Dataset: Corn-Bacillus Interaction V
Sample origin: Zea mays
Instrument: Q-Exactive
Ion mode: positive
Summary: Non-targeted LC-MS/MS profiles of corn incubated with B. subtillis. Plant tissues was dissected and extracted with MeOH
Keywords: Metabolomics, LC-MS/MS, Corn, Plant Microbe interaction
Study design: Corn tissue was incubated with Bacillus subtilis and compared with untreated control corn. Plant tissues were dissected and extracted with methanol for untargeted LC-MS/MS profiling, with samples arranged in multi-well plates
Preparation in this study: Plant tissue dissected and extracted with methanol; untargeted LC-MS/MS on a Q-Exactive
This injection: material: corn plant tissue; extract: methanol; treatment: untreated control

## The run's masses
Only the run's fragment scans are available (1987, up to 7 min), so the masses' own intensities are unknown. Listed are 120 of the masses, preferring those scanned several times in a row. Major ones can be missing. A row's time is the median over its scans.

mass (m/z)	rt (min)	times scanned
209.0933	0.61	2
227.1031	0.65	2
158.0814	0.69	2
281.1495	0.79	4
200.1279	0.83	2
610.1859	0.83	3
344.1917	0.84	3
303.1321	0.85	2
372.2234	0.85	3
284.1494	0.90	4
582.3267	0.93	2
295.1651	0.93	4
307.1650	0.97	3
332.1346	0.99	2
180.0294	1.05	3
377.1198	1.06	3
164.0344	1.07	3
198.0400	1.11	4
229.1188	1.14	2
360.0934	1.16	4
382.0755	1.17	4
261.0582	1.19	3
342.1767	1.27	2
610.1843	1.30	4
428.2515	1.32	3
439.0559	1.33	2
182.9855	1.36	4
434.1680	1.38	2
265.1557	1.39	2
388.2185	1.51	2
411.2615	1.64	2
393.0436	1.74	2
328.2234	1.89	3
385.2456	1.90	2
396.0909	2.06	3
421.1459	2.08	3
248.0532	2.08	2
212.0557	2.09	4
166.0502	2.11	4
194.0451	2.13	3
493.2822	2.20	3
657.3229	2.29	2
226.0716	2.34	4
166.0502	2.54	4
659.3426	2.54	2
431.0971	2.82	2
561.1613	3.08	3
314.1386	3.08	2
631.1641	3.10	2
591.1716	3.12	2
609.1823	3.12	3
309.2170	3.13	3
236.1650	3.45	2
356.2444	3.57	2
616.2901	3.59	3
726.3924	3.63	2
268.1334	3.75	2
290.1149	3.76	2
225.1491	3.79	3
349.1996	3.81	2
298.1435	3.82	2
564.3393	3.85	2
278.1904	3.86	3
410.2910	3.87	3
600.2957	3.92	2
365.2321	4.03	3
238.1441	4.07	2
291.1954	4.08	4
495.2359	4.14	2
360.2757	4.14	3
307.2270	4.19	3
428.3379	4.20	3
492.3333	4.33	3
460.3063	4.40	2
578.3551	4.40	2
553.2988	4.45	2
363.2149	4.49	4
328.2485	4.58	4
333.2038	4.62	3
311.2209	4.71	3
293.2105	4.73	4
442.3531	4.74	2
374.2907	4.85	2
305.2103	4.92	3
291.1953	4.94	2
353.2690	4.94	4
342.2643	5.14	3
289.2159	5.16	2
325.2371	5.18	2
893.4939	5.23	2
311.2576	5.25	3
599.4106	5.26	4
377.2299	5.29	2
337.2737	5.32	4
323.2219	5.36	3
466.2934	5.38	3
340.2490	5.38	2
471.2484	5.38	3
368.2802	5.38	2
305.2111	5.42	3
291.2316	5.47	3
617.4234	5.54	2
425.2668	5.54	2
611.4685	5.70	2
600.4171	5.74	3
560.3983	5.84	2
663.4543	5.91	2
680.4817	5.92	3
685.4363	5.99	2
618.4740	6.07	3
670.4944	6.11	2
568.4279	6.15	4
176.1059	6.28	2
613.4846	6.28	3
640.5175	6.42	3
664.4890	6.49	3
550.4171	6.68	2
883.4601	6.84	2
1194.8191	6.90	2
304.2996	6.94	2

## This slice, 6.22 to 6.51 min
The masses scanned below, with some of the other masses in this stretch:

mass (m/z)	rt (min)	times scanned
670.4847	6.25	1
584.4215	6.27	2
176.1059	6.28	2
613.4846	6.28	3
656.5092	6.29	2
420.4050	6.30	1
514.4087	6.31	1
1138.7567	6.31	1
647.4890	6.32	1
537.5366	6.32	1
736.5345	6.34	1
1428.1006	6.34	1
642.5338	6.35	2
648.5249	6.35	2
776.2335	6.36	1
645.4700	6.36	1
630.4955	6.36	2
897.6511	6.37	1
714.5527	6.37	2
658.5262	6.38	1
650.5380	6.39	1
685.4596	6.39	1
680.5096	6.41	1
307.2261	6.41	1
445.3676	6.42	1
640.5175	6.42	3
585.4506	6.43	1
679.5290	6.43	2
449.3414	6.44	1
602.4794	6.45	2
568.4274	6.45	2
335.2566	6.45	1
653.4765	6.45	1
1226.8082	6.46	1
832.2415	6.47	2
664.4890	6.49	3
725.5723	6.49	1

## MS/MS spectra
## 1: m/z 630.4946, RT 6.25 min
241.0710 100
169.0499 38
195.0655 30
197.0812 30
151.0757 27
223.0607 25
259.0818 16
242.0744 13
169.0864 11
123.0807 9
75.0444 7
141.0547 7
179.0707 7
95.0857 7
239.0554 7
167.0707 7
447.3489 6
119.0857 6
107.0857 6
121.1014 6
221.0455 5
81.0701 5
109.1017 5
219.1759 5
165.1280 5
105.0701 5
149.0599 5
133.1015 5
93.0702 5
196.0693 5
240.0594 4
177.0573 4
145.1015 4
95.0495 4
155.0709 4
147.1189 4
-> Ion C35H68NO8+, likely [M+NH4]+ of C35H64O8; structure open. Estimated probability 0.77.
Peaks: m/z 75.0444 C3H7O2+ | m/z 81.0701 C6H9+ | m/z 93.0702 C7H9+ | m/z 95.0857 C7H11+ | m/z 105.0701 C8H9+ | m/z 107.0857 C8H11+ | m/z 109.1017 C8H13+ | m/z 119.0857 C9H11+ | m/z 123.0807 C8H11O+ | m/z 133.1015 C10H13+ | m/z 141.0547 C7H9O3+ | m/z 149.0599 C9H9O2+ | m/z 151.0757 C9H11O2+ | m/z 165.1280 C11H17O+ | m/z 167.0707 C9H11O3+ | m/z 169.0499 C8H9O4+ | m/z 169.0864 C9H13O3+ | m/z 179.0707 C10H11O3+ | m/z 195.0655 C10H11O4+ | m/z 197.0812 C10H13O4+ | m/z 221.0455 C11H9O5+ | m/z 223.0607 C11H11O5+ | m/z 239.0554 C11H11O6+ | m/z 241.0710 C11H13O6+ | m/z 259.0818 C11H15O7+

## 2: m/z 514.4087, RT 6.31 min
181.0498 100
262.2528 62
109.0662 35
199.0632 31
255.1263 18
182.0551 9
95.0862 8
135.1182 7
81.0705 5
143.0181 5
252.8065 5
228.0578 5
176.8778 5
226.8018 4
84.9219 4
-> By mass alone: 95.0862 C7H11+, 81.0705 C6H9+. No formula scored well. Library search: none.

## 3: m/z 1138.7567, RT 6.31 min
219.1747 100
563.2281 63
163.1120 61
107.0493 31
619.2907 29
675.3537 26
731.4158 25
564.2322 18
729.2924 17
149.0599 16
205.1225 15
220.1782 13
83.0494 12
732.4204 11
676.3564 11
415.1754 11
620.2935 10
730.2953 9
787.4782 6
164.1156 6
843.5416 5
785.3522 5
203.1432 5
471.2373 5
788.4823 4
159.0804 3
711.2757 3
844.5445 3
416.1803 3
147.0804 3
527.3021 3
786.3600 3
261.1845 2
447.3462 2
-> Ion formula probably C69H104NO12+. Estimated probability 0.55.
Chance of each structure for C69H100O12 [M+NH4]+: CC(C)(C)c1cc(CCC(=O)OC(OC(=O)CCc2cc(C(C)(C)C)c(O)c(C(C)(C)C)c2)(OC(=O)CCc2cc(C(C)(C)C)c(O)c(C(C)(C)C)c2)OC(=O)CCc2cc(C(C)(C)C)c(O)c(C(C)(C)C)c2)cc(C(C)(C)C)c1O (0.11) | CC(C)(C)c1cc(CCC(=O)OCC(COC(=O)CCc2cc(C(C)(C)C)c(O)c(C(C)(C)C)c2)(COC(=O)CCc2cc(C(C)(C)C)c(O)c(C(C)(C)C)c2)COC(=O)CCc2cc(C(C)(C)C)c(O)c(C(C)(C)C)c2)ccc1O (0.09) | none of these (0.80)
Peaks: m/z 83.0494 C5H7O+ | m/z 107.0493 C7H7O+ | m/z 149.0599 C9H9O2+ | m/z 163.1120 C11H15O+ | m/z 203.1432 C14H19O+ | m/z 205.1225 C13H17O2+ | m/z 219.1747 C15H23O+ | m/z 415.1754 C23H27O7+ | m/z 471.2373 C27H35O7+ | m/z 675.3537 C40H51O9+ | m/z 729.2924 C41H45O12+ | m/z 731.4158 C44H59O9+ | m/z 785.3522 C45H53O12+ | m/z 787.4782 C48H67O9+ | m/z 843.5416 C52H75O9+

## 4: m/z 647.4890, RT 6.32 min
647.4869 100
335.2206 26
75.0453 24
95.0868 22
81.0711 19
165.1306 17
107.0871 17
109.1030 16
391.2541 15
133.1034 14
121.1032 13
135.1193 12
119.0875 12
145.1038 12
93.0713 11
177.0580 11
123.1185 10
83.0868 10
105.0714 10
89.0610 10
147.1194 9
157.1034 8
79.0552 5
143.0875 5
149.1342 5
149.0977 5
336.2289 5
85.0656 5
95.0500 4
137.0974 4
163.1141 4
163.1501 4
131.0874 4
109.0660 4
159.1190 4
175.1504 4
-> By mass alone: 95.0500 C6H7O+, 85.0656 C5H9O+, 79.0552 C6H7+. No formula scored well. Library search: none.

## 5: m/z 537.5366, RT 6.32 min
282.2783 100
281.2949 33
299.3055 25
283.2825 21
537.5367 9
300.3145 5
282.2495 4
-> [M+H]+ of C34H68N2O2; a weak lead is N-[2-(hexadecanoylamino)ethyl]hexadecanamide, CCCCCCCCCCCCCCCC(=O)NCCNC(=O)CCCCCCCCCCCCCCC or something close to it. Estimated probability 0.68.
Peaks: m/z 281.2949 C18H37N2+ | m/z 282.2783 C18H36NO+ | m/z 299.3055 C18H39N2O+ | m/z 537.5367 C34H69N2O2+ (precursor)

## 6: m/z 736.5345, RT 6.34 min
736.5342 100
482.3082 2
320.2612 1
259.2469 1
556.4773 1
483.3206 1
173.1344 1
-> The ion is C40H75NNaO9+. This scan alone may not settle the call.

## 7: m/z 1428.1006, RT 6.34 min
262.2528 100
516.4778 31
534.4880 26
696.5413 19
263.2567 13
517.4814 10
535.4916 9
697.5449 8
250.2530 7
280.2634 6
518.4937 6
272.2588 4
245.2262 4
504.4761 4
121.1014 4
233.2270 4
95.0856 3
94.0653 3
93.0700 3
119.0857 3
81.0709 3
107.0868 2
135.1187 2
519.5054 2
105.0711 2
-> Tentatively the lipid HexCer 34:2;O3 (C40H75NO9, [2M+H]+). This ion alone may not settle the call. Estimated probability 0.91.
Peaks: m/z 245.2262 C18H29+ | m/z 250.2530 C17H32N+ | m/z 262.2528 C18H32N+ | m/z 272.2588 C16H34NO2+ | m/z 280.2634 C18H34NO+ | m/z 504.4761 C33H62NO2+ | m/z 516.4778 C34H62NO2+ | m/z 518.4937 C34H64NO2+

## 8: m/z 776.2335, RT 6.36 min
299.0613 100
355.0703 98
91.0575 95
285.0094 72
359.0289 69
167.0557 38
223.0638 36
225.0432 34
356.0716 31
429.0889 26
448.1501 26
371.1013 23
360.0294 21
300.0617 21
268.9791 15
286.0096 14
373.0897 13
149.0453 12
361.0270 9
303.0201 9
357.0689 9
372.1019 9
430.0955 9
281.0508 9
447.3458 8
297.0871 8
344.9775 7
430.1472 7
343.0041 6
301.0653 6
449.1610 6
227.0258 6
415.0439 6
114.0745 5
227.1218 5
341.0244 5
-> Likely siloxane background ion. Estimated probability 0.95.

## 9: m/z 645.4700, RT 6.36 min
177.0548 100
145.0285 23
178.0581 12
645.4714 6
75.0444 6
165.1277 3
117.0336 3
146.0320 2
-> Ion formula probably C37H66NaO7+.
Peaks: m/z 75.0444 C3H7O2+ | m/z 145.0285 C9H5O2+ | m/z 177.0548 C10H9O3+ | m/z 645.4714 C37H66NaO7+ (precursor)

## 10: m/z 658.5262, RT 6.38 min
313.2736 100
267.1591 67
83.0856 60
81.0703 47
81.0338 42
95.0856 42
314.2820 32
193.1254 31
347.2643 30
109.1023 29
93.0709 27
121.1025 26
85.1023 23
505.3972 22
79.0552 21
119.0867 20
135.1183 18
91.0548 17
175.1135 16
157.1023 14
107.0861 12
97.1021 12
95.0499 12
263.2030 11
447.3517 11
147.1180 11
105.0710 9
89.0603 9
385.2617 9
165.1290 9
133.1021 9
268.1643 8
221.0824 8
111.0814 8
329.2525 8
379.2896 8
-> Ion formula probably C37H72NO8+. Estimated probability 0.82.
Peaks: m/z 79.0552 C6H7+ | m/z 81.0338 C5H5O+ | m/z 81.0703 C6H9+ | m/z 83.0856 C6H11+ | m/z 85.1023 C6H13+ | m/z 91.0548 C7H7+ | m/z 93.0709 C7H9+ | m/z 95.0499 C6H7O+ | m/z 95.0856 C7H11+ | m/z 97.1021 C7H13+ | m/z 105.0710 C8H9+ | m/z 107.0861 C8H11+ | m/z 109.1023 C8H13+ | m/z 111.0814 C7H11O+ | m/z 133.1021 C10H13+ | m/z 157.1023 C12H13+ | m/z 221.0824 C12H13O4+ | m/z 267.1591 C15H23O4+ | m/z 313.2736 C19H37O3+

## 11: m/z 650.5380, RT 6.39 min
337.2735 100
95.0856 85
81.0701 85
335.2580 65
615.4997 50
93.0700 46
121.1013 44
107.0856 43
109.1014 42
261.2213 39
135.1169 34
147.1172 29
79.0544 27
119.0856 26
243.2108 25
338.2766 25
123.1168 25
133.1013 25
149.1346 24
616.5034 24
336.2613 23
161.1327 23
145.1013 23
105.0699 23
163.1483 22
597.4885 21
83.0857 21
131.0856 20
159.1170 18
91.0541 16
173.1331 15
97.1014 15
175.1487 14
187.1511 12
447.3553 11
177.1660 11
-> Ion formula probably C39H72NO6+.
Peaks: m/z 79.0544 C6H7+ | m/z 81.0701 C6H9+ | m/z 83.0857 C6H11+ | m/z 91.0541 C7H7+ | m/z 93.0700 C7H9+ | m/z 95.0856 C7H11+ | m/z 97.1014 C7H13+ | m/z 105.0699 C8H9+ | m/z 107.0856 C8H11+ | m/z 109.1014 C8H13+ | m/z 119.0856 C9H11+ | m/z 123.1168 C9H15+ | m/z 131.0856 C10H11+ | m/z 133.1013 C10H13+ | m/z 135.1169 C10H15+ | m/z 145.1013 C11H13+ | m/z 147.1172 C11H15+ | m/z 159.1170 C12H15+ | m/z 161.1327 C12H17+ | m/z 163.1483 C12H19+ | m/z 173.1331 C13H17+ | m/z 175.1487 C13H19+ | m/z 243.2108 C18H27+ | m/z 261.2213 C18H29O+ | m/z 335.2580 C21H35O3+ | m/z 337.2735 C21H37O3+ | m/z 597.4885 C39H65O4+ | m/z 615.4997 C39H67O5+

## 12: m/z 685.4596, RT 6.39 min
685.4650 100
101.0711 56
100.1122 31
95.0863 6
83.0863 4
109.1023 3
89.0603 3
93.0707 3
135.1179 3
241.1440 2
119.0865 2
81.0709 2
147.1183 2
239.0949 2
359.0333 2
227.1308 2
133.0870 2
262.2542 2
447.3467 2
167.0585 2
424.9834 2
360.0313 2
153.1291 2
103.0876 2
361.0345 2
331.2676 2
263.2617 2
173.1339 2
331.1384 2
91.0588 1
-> By mass alone: 101.0711 C4H9N2O+, 100.1122 C6H14N+, 95.0863 C7H11+, 89.0603 C4H9O2+, 83.0863 C6H11+. No formula scored well. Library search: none.

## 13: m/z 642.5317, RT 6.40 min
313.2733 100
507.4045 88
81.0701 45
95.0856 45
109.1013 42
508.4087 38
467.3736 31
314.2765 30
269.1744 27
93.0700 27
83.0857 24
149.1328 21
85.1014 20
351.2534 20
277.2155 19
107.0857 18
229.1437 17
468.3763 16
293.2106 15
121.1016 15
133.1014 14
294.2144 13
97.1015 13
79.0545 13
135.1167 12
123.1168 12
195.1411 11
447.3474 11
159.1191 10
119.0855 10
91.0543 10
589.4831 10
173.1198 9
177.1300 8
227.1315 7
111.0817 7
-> Ion formula probably C37H72NO7+.
Peaks: m/z 79.0545 C6H7+ | m/z 81.0701 C6H9+ | m/z 83.0857 C6H11+ | m/z 85.1014 C6H13+ | m/z 91.0543 C7H7+ | m/z 93.0700 C7H9+ | m/z 95.0856 C7H11+ | m/z 97.1015 C7H13+ | m/z 107.0857 C8H11+ | m/z 109.1013 C8H13+ | m/z 119.0855 C9H11+ | m/z 123.1168 C9H15+ | m/z 133.1014 C10H13+ | m/z 135.1167 C10H15+ | m/z 149.1328 C11H17+ | m/z 229.1437 C12H21O4+ | m/z 269.1744 C15H25O4+ | m/z 277.2155 C18H29O2+ | m/z 293.2106 C18H29O3+ | m/z 313.2733 C19H37O3+ | m/z 351.2534 C21H35O4+ | m/z 467.3736 C28H51O5+ | m/z 589.4831 C37H65O5+

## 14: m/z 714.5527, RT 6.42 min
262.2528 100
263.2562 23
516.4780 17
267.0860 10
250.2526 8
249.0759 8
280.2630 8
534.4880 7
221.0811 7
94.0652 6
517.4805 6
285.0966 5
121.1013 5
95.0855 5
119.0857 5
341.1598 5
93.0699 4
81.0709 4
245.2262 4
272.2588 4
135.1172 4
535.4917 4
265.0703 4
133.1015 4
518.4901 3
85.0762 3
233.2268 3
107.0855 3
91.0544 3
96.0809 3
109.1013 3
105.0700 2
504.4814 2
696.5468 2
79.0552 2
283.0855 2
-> Appears at about the same time as scan 7, and the two masses fit one molecule, C40H75NO9, as [2M+H]+ there and [M+H]+ here. Tentatively the lipid HexCer 34:2;O3 (C40H75NO9, [M+H]+). This scan alone may not settle the call. Estimated probability 0.91.
Peaks: m/z 81.0709 C6H9+ | m/z 93.0699 C7H9+ | m/z 94.0652 C6H8N+ | m/z 95.0855 C7H11+ | m/z 119.0857 C9H11+ | m/z 221.0811 C12H13O4+ | m/z 245.2262 C18H29+ | m/z 249.0759 C13H13O5+ | m/z 250.2526 C17H32N+ | m/z 262.2528 C18H32N+ | m/z 267.0860 C13H15O6+ | m/z 280.2630 C18H34NO+ | m/z 285.0966 C13H17O7+ | m/z 341.1598 C17H25O7+ | m/z 516.4780 C34H62NO2+ | m/z 534.4880 C34H64NO3+

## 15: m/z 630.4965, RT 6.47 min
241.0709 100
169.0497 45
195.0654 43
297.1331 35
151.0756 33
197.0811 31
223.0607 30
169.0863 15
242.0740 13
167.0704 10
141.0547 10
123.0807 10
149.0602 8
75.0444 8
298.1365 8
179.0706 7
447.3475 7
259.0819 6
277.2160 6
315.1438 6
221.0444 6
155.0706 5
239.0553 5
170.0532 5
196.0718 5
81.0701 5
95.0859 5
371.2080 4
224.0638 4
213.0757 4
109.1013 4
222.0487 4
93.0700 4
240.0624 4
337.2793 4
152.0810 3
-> Ion C35H68NO8+, likely [M+NH4]+ of C35H64O8; structure open. Estimated probability 0.79.
Peaks: m/z 75.0444 C3H7O2+ | m/z 81.0701 C6H9+ | m/z 95.0859 C7H11+ | m/z 123.0807 C8H11O+ | m/z 141.0547 C7H9O3+ | m/z 149.0602 C9H9O2+ | m/z 151.0756 C9H11O2+ | m/z 155.0706 C8H11O3+ | m/z 167.0704 C9H11O3+ | m/z 169.0497 C8H9O4+ | m/z 169.0863 C9H13O3+ | m/z 179.0706 C10H11O3+ | m/z 195.0654 C10H11O4+ | m/z 197.0811 C10H13O4+ | m/z 221.0444 C11H9O5+ | m/z 223.0607 C11H11O5+ | m/z 239.0553 C11H11O6+ | m/z 241.0709 C11H13O6+ | m/z 259.0819 C11H15O7+ | m/z 277.2160 C18H29O2+ | m/z 297.1331 C15H21O6+ | m/z 315.1438 C15H23O7+

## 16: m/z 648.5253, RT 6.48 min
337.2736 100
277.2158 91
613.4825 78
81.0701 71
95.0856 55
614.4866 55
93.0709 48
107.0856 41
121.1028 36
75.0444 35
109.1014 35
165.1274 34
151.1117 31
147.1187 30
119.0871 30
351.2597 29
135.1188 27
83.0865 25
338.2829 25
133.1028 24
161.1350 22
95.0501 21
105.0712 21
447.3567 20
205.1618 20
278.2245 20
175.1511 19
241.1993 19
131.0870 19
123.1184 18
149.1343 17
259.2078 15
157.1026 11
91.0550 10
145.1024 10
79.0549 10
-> Ion formula probably C39H70NO6+. Estimated probability 0.85.
Peaks: m/z 75.0444 C3H7O2+ | m/z 79.0549 C6H7+ | m/z 81.0701 C6H9+ | m/z 83.0865 C6H11+ | m/z 91.0550 C7H7+ | m/z 93.0709 C7H9+ | m/z 95.0501 C6H7O+ | m/z 95.0856 C7H11+ | m/z 107.0856 C8H11+ | m/z 109.1014 C8H13+ | m/z 151.1117 C10H15O+ | m/z 165.1274 C11H17O+ | m/z 277.2158 C18H29O2+ | m/z 278.2245 C18H30O2+• | m/z 337.2736 C21H37O3+ | m/z 338.2829 C24H36N+ | m/z 613.4825 C39H65O5+

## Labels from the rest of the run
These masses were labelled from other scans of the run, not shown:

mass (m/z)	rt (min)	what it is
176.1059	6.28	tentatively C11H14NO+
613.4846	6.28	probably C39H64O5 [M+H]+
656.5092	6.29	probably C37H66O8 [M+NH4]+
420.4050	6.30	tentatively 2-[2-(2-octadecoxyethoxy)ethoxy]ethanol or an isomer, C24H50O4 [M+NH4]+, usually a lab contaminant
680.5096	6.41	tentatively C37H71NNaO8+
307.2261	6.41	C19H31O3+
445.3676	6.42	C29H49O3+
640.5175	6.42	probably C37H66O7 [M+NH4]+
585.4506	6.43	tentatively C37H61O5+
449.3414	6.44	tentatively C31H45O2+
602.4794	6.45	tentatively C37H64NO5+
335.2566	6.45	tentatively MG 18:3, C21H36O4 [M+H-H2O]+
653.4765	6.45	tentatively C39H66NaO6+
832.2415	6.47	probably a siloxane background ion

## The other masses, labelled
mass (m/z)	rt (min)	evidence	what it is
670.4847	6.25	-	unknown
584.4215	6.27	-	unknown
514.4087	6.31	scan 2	unknown
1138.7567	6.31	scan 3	tentatively C69H104NO12+
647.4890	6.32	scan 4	unknown
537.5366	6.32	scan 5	tentatively N-[2-(hexadecanoylamino)ethyl]hexadecanamide or an isomer, C34H68N2O2 [M+H]+, usually a lab contaminant
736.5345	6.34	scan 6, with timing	probably [M+Na]+ of the molecule that gives 714.5527 (tentatively HexCer 34:2;O3)
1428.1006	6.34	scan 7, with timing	probably [2M+H]+ of the molecule that gives 714.5527 (tentatively HexCer 34:2;O3)
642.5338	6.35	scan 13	tentatively C37H72NO7+
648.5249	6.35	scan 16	tentatively C39H70NO6+
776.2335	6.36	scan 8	probably a siloxane background ion
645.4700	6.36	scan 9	tentatively C37H66NaO7+
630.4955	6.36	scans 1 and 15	probably C35H64O8 [M+NH4]+
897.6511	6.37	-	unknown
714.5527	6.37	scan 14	tentatively HexCer 34:2;O3, C40H75NO9 [M+H]+
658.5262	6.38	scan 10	tentatively C37H72NO8+
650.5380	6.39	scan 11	tentatively C39H72NO6+
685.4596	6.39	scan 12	unknown
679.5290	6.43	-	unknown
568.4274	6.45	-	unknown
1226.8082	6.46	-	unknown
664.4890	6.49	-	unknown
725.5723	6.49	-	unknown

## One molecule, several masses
- At 6.37 min, 3 masses probably come from one molecule, tentatively HexCer 34:2;O3 (C40H75NO9): 714.5527 [M+H]+, 736.5345 [M+Na]+ and 1428.1006 [2M+H]+.